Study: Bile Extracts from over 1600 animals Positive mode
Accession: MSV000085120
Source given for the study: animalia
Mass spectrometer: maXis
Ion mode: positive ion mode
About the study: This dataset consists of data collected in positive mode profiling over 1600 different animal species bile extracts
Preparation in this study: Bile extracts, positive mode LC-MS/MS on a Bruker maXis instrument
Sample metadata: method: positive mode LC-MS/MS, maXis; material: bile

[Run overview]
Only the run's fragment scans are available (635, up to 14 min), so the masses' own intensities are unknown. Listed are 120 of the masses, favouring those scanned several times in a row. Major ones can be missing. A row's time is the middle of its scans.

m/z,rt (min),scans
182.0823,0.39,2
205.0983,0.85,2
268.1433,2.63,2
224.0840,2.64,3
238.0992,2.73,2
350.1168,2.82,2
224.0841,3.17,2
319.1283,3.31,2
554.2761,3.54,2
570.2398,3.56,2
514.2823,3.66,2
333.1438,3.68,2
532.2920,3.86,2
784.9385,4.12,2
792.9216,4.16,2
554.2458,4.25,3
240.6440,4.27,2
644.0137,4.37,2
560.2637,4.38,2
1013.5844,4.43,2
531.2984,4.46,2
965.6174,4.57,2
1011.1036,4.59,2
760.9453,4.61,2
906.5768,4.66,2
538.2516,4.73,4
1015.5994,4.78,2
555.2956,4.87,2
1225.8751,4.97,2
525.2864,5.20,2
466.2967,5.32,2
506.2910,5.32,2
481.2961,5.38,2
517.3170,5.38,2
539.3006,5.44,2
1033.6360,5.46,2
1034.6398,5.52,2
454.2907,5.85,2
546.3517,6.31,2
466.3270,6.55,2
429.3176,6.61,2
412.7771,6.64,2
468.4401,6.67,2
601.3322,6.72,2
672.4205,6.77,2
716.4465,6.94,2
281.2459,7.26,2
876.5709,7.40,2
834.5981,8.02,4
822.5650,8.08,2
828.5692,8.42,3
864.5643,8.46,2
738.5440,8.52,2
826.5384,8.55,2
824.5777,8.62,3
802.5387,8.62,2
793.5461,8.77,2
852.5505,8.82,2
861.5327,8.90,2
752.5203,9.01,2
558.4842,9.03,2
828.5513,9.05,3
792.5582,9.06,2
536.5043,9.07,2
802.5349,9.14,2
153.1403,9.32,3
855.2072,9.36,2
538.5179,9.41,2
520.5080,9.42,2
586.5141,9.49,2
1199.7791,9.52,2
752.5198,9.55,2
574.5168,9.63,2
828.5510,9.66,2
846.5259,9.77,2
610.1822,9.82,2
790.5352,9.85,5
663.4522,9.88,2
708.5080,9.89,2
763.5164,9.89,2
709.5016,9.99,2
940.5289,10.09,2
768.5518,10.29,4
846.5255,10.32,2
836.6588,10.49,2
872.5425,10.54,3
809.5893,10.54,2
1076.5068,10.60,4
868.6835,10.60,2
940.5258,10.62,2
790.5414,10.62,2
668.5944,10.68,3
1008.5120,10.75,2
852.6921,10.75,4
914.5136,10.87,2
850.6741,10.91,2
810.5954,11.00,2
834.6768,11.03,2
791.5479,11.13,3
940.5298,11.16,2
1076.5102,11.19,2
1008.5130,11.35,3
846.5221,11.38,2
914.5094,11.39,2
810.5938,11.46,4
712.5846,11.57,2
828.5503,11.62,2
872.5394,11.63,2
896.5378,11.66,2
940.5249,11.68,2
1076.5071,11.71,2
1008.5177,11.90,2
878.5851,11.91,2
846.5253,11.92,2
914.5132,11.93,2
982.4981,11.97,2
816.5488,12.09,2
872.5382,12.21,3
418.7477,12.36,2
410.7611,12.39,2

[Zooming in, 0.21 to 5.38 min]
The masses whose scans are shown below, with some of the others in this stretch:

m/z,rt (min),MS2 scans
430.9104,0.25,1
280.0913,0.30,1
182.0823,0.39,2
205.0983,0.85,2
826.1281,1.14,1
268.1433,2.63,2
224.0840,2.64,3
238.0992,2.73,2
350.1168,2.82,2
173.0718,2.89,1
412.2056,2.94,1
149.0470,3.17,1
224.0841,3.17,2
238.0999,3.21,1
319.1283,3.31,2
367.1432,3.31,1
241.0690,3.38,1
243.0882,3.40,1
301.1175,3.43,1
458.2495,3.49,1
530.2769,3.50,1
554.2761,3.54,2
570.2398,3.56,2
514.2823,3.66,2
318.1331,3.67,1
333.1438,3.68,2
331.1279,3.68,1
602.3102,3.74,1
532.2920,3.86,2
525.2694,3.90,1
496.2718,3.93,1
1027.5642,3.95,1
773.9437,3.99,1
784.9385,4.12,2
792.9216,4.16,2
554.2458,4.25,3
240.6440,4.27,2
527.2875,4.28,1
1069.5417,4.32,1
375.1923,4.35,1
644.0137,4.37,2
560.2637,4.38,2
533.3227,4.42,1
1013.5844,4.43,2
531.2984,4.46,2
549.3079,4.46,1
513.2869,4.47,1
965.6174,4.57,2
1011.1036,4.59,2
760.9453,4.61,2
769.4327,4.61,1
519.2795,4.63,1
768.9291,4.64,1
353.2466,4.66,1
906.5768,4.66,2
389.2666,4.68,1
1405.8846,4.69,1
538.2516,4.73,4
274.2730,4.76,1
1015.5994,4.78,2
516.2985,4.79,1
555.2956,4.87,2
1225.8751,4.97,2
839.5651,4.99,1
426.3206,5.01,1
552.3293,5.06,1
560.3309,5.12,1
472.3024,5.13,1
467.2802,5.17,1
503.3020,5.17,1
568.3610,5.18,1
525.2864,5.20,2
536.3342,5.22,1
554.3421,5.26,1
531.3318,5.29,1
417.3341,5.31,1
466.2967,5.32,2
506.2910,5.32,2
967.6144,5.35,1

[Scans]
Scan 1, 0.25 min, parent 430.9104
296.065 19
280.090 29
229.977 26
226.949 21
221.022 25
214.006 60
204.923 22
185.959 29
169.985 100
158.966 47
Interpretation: Reads as salt cluster ion. A better scan would help confirm this. (p = 0.90)

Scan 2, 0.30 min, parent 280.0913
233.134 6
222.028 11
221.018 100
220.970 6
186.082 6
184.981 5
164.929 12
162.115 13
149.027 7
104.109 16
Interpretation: [M+Na]+ of C8H20NO6P; best candidate, uncertain: Glycero-3-phosphocholine, C[N+](C)(C)CCOP(=O)([O-])OCC(O)CO. (p = 0.58). Class: Glycerophospholipids.
Ranked candidates for C8H20NO6P [M+Na]+: 0.58 Glycero-3-phosphocholine, C[N+](C)(C)CCOP(=O)([O-])OCC(O)CO; 0.14 beta-glycerylphosphocholine, C[N+](C)(C)CCOP(=O)([O-])OC(CO)CO; 0.28 something else
Peaks: m/z 104.109 C5H14NO+ (C3H6NaO5P lost); m/z 162.115 C7H16NO3+ (CH4NaO3P lost); m/z 221.018 C5H11NaO6P+ (C3H9N lost)

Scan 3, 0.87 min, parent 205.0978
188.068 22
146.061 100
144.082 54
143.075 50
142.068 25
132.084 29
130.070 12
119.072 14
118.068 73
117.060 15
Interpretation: [M+H]+ of C11H12N2O2; best candidate, uncertain: Tryptophan, NC(Cc1c[nH]c2ccccc12)C(=O)O. (p = 0.70). Class: Indoles and derivatives.
Ranked candidates for C11H12N2O2 [M+H]+: 0.70 Tryptophan, NC(Cc1c[nH]c2ccccc12)C(=O)O; 0.30 something else
Peaks: m/z 118.068 C8H8N+ (C3H5NO2 lost); m/z 144.082 C10H10N+ (CH3NO2 lost); m/z 146.061 C9H8NO+ (C2H5NO lost)

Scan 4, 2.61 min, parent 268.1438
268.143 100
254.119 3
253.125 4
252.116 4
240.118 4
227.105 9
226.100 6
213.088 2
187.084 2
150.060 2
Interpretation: C16H18N3O+; most likely C16H17N3O as [M+H]+. No structure assigned. A better scan would help confirm this. (p = 0.81).
Peaks: m/z 226.100 C13H12N3O+ (C3H6 lost); m/z 252.116 C15H14N3O+ (CH4 lost); m/z 268.143 precursor

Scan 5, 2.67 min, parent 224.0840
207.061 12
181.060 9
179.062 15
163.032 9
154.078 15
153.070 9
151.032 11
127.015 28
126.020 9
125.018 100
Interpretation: The ion is C12H15ClNO+. A better scan would help confirm this. Some main peaks are unassigned, so the spectrum may be mixed.

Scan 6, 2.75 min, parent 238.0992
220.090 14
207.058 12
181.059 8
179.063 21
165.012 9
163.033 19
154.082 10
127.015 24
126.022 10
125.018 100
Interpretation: [M+H]+ of C13H16ClNO, probably Ketamine, CNC1(c2ccccc2Cl)CCCCC1=O. (p = 0.84). Class: Benzene and substituted derivatives.
Ranked candidates for C13H16ClNO [M+H]+: 0.84 Ketamine, CNC1(c2ccccc2Cl)CCCCC1=O; 0.05 1-(2-chlorophenyl)-2-methyliminocyclohexan-1-ol, CN=C1CCCCC1(O)c1ccccc1Cl; 0.11 something else
Peaks: m/z 125.018 C7H6Cl+ chlorobenzyl; m/z 163.033 C10H8Cl+ (C3H9NO lost); m/z 165.012 C9H6ClO+ (C4H11N lost); m/z 179.063 C11H12Cl+ (C2H5NO lost); m/z 207.058 C12H12ClO+ (CH5N lost); m/z 220.090 C13H15ClN+ (H2O lost)

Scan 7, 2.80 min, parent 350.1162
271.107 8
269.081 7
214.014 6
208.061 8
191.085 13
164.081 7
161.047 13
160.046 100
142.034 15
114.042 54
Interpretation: C16H20N3O4S+; most likely C16H19N3O4S as [M+H]+. No structure assigned. Some main peaks are unassigned, so the spectrum may be mixed.

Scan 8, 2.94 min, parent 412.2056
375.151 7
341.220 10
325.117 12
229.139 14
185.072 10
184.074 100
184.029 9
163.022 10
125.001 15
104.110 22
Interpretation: A weak lead: LPC 9:1;O, C17H34NO8P, [M+H]+. A better scan would help confirm this. (p = 0.75).
Peaks: m/z 125.001 C2H6O4P+

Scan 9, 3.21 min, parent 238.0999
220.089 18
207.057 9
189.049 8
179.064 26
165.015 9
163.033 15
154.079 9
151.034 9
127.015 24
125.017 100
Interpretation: [M+H]+ of C13H16ClNO, probably Ketamine, CNC1(c2ccccc2Cl)CCCCC1=O. (p = 0.84). Class: Benzene and substituted derivatives.
Ranked candidates for C13H16ClNO [M+H]+: 0.84 Ketamine, CNC1(c2ccccc2Cl)CCCCC1=O; 0.05 1-(2-chlorophenyl)-2-methyliminocyclohexan-1-ol, CN=C1CCCCC1(O)c1ccccc1Cl; 0.11 something else
Peaks: m/z 125.017 C7H6Cl+ chlorobenzyl; m/z 163.033 C10H8Cl+ (C3H9NO lost); m/z 179.064 C11H12Cl+ (C2H5NO lost); m/z 189.049 C12H10Cl+; m/z 207.057 C12H12ClO+ (CH5N lost); m/z 220.089 C13H15ClN+ (H2O lost)

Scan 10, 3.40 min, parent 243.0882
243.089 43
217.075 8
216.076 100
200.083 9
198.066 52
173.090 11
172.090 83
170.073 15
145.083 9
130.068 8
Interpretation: [M+H]+ of C12H10N4O2, probably lumichrome, Cc1cc2nc3[nH]c(=O)[nH]c(=O)c3nc2cc1C. (p = 0.86). Class: Pteridines and derivatives.
Ranked candidates for C12H10N4O2 [M+H]+: 0.86 lumichrome, Cc1cc2nc3[nH]c(=O)[nH]c(=O)c3nc2cc1C; 0.14 something else
Peaks: m/z 170.073 C10H8N3+ (C2H3NO2 lost); m/z 172.090 C10H10N3+ (C2HNO2 lost); m/z 198.066 C11H8N3O+ (CH3NO lost); m/z 200.083 C11H10N3O+ (HNCO lost); m/z 216.076 C11H10N3O2+ (HCN lost); m/z 217.075 C10H9N4O2+ (C2H2 lost); m/z 243.089 precursor

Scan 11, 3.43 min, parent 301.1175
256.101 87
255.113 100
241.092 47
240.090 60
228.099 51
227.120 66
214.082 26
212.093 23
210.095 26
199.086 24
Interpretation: Tentative composition C16H17N2O4+. (p = 0.79).
Peaks: m/z 199.086 C12H11N2O+ (C4H6O3 lost); m/z 210.095 C14H12NO+ (C2H5NO3 lost); m/z 212.093 C10H14NO4+ (C6H3N lost); m/z 227.120 C14H15N2O+ (C2H2O3 lost); m/z 255.113 C15H15N2O2+ (CH2O2 lost)

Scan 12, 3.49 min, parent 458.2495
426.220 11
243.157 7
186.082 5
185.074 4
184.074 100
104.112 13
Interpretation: Tentative composition C19H41NO9P+. (p = 0.51)

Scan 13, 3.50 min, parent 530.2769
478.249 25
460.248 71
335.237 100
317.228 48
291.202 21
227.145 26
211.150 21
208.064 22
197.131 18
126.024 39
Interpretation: C26H44NO8S+; most likely C26H43NO8S as [M+H]+. No structure assigned. (p = 0.81). Class: Steroids and steroid derivatives. A better scan would help confirm this.
Peaks: m/z 126.024 C2H8NO3S+; m/z 208.064 C7H14NO4S+; m/z 227.145 C16H19O+; m/z 291.202 C15H31O3S+; m/z 335.237 C24H31O+; m/z 478.249 C22H40NO8S+ (C4H4 lost)

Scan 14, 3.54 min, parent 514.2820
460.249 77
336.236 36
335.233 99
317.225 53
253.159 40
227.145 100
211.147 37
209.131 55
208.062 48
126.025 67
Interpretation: [M+H]+ of C26H43NO7S; best candidate, uncertain: 7-oxo-taurodeoxycholate, CC(CCC(=O)NCCS(=O)(=O)O)C1CCC2C3C(=O)CC4CC(O)CCC4(C)C3CC(O)C12C. (p = 0.51). Class: Steroids and steroid derivatives.
Ranked candidates for C26H43NO7S [M+H]+: 0.51 7-oxo-taurodeoxycholate, CC(CCC(=O)NCCS(=O)(=O)O)C1CCC2C3C(=O)CC4CC(O)CCC4(C)C3CC(O)C12C; 0.49 something else
Peaks: m/z 208.062 C10H10NO4+; m/z 209.131 C16H17+; m/z 211.147 C16H19+; m/z 253.159 C18H21O+; m/z 317.225 C24H29+; m/z 460.249 C26H38NO4S+ (3 H2O lost)

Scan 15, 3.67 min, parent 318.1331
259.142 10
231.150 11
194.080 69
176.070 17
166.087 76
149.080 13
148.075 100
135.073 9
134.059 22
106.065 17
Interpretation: C17H20NO5+; most likely C17H19NO5 as [M+H]+. No structure assigned. A better scan would help confirm this. (p = 0.72).
Peaks: m/z 106.065 C7H8N+; m/z 134.059 C8H8NO+ (C9H12O4 lost); m/z 148.075 C9H10NO+ (C8H10O4 lost); m/z 166.087 C9H12NO2+ (C8H8O3 lost); m/z 176.070 C10H10NO2+ (C7H10O3 lost); m/z 194.080 C10H12NO3+ (C7H8O2 lost)

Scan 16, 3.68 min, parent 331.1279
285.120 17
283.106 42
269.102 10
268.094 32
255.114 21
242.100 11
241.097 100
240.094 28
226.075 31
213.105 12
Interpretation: C17H19N2O5+; most likely C17H18N2O5 as [M+H]+. No structure assigned. A better scan would help confirm this. (p = 0.71).
Peaks: m/z 213.105 C13H13N2O+ (C4H6O4 lost); m/z 241.097 C14H13N2O2+ (C3H6O3 lost); m/z 255.114 C15H15N2O2+ (C2H4O3 lost); m/z 283.106 C16H15N2O3+ (CH4O2 lost)

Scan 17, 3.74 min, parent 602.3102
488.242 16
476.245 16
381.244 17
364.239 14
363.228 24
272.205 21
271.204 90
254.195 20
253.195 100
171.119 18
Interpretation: Tentative composition C31H49NNaO7S+. This ion alone may not settle the call. (p = 0.58).
Peaks: m/z 363.228 C23H32NaO2+

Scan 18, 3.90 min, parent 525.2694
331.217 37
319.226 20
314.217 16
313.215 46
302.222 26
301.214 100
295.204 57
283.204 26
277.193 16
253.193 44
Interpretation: C27H41O10+; most likely C27H40O10 as [M+H]+. No structure assigned.

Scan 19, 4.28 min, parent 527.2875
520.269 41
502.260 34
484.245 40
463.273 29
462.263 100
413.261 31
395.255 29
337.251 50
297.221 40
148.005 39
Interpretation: Tentative composition C27H43O10+. A better scan would help confirm this. (p = 0.87).
Peaks: m/z 297.221 C21H29O+; m/z 337.251 C24H33O+; m/z 395.255 C26H35O3+; m/z 463.273 C26H39O7+ (CH2O2 + H2O lost)

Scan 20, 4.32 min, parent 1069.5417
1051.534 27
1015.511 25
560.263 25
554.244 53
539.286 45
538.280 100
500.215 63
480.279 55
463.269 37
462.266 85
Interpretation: The ion is C52H90KN2O14S2+. This ion alone may not settle the call. (p = 0.92).
Peaks: m/z 1051.534 C52H88KN2O13S2+ (H2O lost)

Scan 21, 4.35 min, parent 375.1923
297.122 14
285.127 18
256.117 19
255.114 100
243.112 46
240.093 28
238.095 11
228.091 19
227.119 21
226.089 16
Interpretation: C20H27N2O5+; most likely C20H26N2O5 as [M+H]+. No structure assigned. (p = 0.89).
Peaks: m/z 226.089 C14H12NO2+ (C6H15NO3 lost); m/z 227.119 C14H15N2O+ (C6H12O4 lost); m/z 243.112 C14H15N2O2+ (C6H12O3 lost); m/z 255.114 C15H15N2O2+ (C5H12O3 lost); m/z 285.127 C16H17N2O3+ (C4H10O2 lost); m/z 297.122 C17H17N2O3+

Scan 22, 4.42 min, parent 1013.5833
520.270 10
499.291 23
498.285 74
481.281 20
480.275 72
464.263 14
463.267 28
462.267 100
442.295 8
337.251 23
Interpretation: Tentative composition C52H89N2O13S2+. This ion alone may not settle the call. (p = 0.62)

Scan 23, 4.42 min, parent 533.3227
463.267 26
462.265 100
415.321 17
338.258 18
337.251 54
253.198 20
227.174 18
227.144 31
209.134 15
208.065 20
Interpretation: [M+NH4]+ of C26H45NO7S; probably Taurocholic acid, CC(CCC(=O)NCCS(=O)(=O)O)C1CCC2C3C(O)CC4CC(O)CCC4(C)C3CC(O)C12C or a near isomer. (p = 0.76). Class: Steroids and steroid derivatives.
Peaks: m/z 208.065 C7H14NO4S+; m/z 227.144 C16H19O+; m/z 227.174 C12H23N2O2+; m/z 415.321 C22H43N2O5+ (C4H6O2S lost); m/z 462.265 C26H40NO4S+

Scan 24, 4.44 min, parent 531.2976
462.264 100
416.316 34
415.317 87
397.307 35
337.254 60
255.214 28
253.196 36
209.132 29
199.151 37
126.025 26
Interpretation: The ion is C27H47O8S+. (p = 0.96). Class: Steroids and steroid derivatives. A better scan would help confirm this.
Peaks: m/z 209.132 C16H17+; m/z 253.196 C19H25+

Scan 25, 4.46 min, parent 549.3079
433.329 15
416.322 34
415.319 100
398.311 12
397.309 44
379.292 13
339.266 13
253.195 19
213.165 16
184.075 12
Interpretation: C27H49O9S+; most likely C27H48O9S as [M+H]+. No structure assigned. Some main peaks are unassigned, so the spectrum may be mixed.

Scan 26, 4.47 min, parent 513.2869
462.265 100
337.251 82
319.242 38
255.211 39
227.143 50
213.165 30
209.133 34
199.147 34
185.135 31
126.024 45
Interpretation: C27H45O7S+; most likely C27H48O9S as [M+H-2H2O]+. No structure assigned. (p = 0.73). Class: Steroids and steroid derivatives. A better scan would help confirm this.
Ranked candidates for C27H48O9S [M+H-2H2O]+: 0.32 5beta-scymnol sulfate, CC(CCC(O)C(CO)COS(=O)(=O)O)C1CCC2C3C(O)CC4CC(O)CCC4(C)C3CC(O)C12C; 0.68 something else
Peaks: m/z 199.147 C15H19+; m/z 209.133 C16H17+; m/z 213.165 C16H21+; m/z 227.143 C16H19O+; m/z 255.211 C19H27+; m/z 319.242 C24H31+; m/z 337.251 C24H33O+

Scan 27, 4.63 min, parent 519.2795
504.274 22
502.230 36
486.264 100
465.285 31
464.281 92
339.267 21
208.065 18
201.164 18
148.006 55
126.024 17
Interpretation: Tentative composition C27H44NaO6S+. This ion alone may not settle the call. Some main peaks are unassigned, so the spectrum may be mixed.

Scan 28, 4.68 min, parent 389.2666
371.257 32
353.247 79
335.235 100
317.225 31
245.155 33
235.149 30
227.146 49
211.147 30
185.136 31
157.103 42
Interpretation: C24H37O4+; most likely C24H36O4 as [M+H]+. No structure assigned. (p = 0.71). Class: Steroids and steroid derivatives.
Ranked candidates for C24H40O6 [M+H-2H2O]+: 0.09 1beta-Hydroxycholic acid, CC(CCC(=O)O)C1CCC2C3C(O)CC4CC(O)CC(O)C4(C)C3CC(O)C12C; 0.04 CC(CCC(=O)O)C1CCC2C3C(O)C(O)C4CC(O)CCC4(C)C3CC(O)C12C; 0.87 something else
Peaks: m/z 157.103 C12H13+; m/z 211.147 C16H19+ (C8H18O4 lost); m/z 227.146 C16H19O+ (C8H18O3 lost); m/z 245.155 C16H21O2+ (C8H16O2 lost); m/z 317.225 C24H29+; m/z 335.235 C24H31O+ (3 H2O lost); m/z 353.247 C24H33O2+ (2 H2O lost); m/z 371.257 C24H35O3+ (H2O lost)

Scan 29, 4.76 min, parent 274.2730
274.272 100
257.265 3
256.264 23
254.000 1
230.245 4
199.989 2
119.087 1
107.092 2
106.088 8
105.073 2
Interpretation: Tentative composition C16H36NO2+. (p = 0.76).
Peaks: m/z 106.088 C4H12NO2+ (C12H24 lost); m/z 256.264 C16H34NO+ (H2O lost); m/z 274.272 precursor

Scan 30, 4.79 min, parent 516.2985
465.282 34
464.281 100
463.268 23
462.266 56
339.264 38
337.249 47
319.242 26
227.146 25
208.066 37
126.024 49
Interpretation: The ion is C26H46NO7S+. (p = 0.98). Class: Steroids and steroid derivatives.
Peaks: m/z 126.024 C2H8NO3S+; m/z 208.066 C7H14NO4S+; m/z 319.242 C24H31+; m/z 462.266 C26H40NO4S+ (3 H2O lost)

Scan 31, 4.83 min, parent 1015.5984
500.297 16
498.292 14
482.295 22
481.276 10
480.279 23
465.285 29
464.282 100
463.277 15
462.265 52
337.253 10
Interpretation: Tentative composition C54H88NaO16+. This ion alone may not settle the call. (p = 0.70)

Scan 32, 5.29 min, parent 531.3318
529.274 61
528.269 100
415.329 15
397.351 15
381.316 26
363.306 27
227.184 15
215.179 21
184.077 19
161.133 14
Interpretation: Tentative composition C28H51O7S+. A better scan would help confirm this.

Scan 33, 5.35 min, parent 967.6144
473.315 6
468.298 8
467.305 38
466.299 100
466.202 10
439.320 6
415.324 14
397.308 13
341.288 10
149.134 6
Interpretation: Tentative composition C52H91N2O10S2+. (p = 0.80).
Peaks: m/z 149.134 C11H17+

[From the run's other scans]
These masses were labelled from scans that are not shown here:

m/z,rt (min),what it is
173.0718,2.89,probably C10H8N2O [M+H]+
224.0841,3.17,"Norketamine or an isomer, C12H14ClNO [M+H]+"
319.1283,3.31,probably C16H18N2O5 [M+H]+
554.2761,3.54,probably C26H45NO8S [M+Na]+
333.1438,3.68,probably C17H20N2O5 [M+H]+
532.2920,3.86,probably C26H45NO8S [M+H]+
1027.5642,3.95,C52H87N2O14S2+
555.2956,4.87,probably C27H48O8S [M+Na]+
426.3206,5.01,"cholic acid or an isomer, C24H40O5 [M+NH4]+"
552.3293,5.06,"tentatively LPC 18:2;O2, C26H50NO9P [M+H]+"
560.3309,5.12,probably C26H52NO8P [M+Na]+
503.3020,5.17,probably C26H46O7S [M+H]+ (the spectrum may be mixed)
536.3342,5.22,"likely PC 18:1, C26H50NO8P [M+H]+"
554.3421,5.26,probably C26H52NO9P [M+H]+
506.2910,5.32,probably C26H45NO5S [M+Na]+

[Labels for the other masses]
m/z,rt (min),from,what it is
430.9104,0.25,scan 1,probably a salt cluster ion
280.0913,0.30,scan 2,"tentatively Glycero-3-phosphocholine, C8H20NO6P [M+Na]+"
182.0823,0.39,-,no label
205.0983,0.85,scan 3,"tentatively Tryptophan, C11H12N2O2 [M+H]+"
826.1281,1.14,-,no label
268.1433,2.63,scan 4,probably C16H17N3O [M+H]+
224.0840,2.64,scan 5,probably C12H15ClNO+ (the spectrum may be mixed)
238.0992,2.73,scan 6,"likely Ketamine, C13H16ClNO [M+H]+"
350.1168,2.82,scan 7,probably C16H19N3O4S [M+H]+ (the spectrum may be mixed)
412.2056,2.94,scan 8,"tentatively LPC 9:1;O, C17H34NO8P [M+H]+"
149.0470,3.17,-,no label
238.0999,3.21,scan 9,"likely Ketamine, C13H16ClNO [M+H]+"
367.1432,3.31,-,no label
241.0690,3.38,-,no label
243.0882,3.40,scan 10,"likely lumichrome, C12H10N4O2 [M+H]+"
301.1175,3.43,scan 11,tentatively C16H17N2O4+
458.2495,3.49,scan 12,tentatively C19H41NO9P+
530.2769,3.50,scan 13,probably C26H43NO8S [M+H]+
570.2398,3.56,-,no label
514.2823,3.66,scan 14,"tentatively 7-oxo-taurodeoxycholate, C26H43NO7S [M+H]+"
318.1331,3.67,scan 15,probably C17H19NO5 [M+H]+
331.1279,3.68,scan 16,probably C17H18N2O5 [M+H]+
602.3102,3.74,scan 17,tentatively C31H49NNaO7S+
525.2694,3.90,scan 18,probably C27H40O10 [M+H]+
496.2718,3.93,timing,probably [M+H-2H2O]+ of the molecule that gives 532.2920 (C26H45NO8S)
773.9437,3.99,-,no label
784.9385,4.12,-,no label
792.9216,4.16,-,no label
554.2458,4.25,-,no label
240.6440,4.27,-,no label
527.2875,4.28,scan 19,tentatively C27H43O10+
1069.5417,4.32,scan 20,probably C52H90KN2O14S2+
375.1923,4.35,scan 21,probably C20H26N2O5 [M+H]+
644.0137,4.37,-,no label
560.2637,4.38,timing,probably [M+2Na-H]+ of the molecule that gives 533.3227 (likely Taurocholic acid or an isomer)
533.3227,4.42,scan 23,"likely Taurocholic acid or an isomer, C26H45NO7S [M+NH4]+"
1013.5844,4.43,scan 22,tentatively C52H89N2O13S2+
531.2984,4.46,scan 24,probably C27H47O8S+
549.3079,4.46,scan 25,probably C27H48O9S [M+H]+ (the spectrum may be mixed)
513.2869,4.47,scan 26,probably C27H48O9S [M+H-2H2O]+
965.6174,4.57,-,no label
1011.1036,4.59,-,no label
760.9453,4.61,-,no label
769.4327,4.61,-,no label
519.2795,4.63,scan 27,tentatively C27H44NaO6S+ (the spectrum may be mixed)
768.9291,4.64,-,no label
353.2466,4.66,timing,probably [M+H-2H2O]+ of the molecule that gives 389.2666 (C24H36O4)
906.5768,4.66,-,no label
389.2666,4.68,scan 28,probably C24H36O4 [M+H]+
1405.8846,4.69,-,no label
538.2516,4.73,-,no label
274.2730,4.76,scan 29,tentatively C16H36NO2+
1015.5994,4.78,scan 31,tentatively C54H88NaO16+
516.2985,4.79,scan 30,C26H46NO7S+
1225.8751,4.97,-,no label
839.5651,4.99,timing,probably [2M+Na]+ of the molecule that gives 426.3206 (cholic acid or an isomer)
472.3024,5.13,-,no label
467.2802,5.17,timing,probably [M+H-2H2O]+ of the molecule that gives 503.3020 (C26H46O7S)
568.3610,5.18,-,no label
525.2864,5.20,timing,probably [M+Na]+ of the molecule that gives 503.3020 (C26H46O7S)
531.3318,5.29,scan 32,tentatively C28H51O7S+
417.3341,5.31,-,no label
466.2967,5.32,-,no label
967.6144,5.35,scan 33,tentatively C52H91N2O10S2+

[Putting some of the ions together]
- At 3.86 min, 2 masses probably come from one molecule, C26H45NO8S: 532.2920 [M+H]+ and 496.2718 [M+H-2H2O]+.
- At 4.42 min, 2 masses probably come from one molecule, likely Taurocholic acid or an isomer (C26H45NO7S): 533.3227 [M+NH4]+ and 560.2637 [M+2Na-H]+.
- At 4.68 min, 2 masses probably come from one molecule, C24H36O4: 389.2666 [M+H]+ and 353.2466 [M+H-2H2O]+.
- At 5.01 min, 2 masses probably come from one molecule, cholic acid or an isomer (C24H40O5): 426.3206 [M+NH4]+ and 839.5651 [2M+Na]+.
- At 5.17 min, 3 masses probably come from one molecule, C26H46O7S: 503.3020 [M+H]+, 525.2864 [M+Na]+ and 467.2802 [M+H-2H2O]+.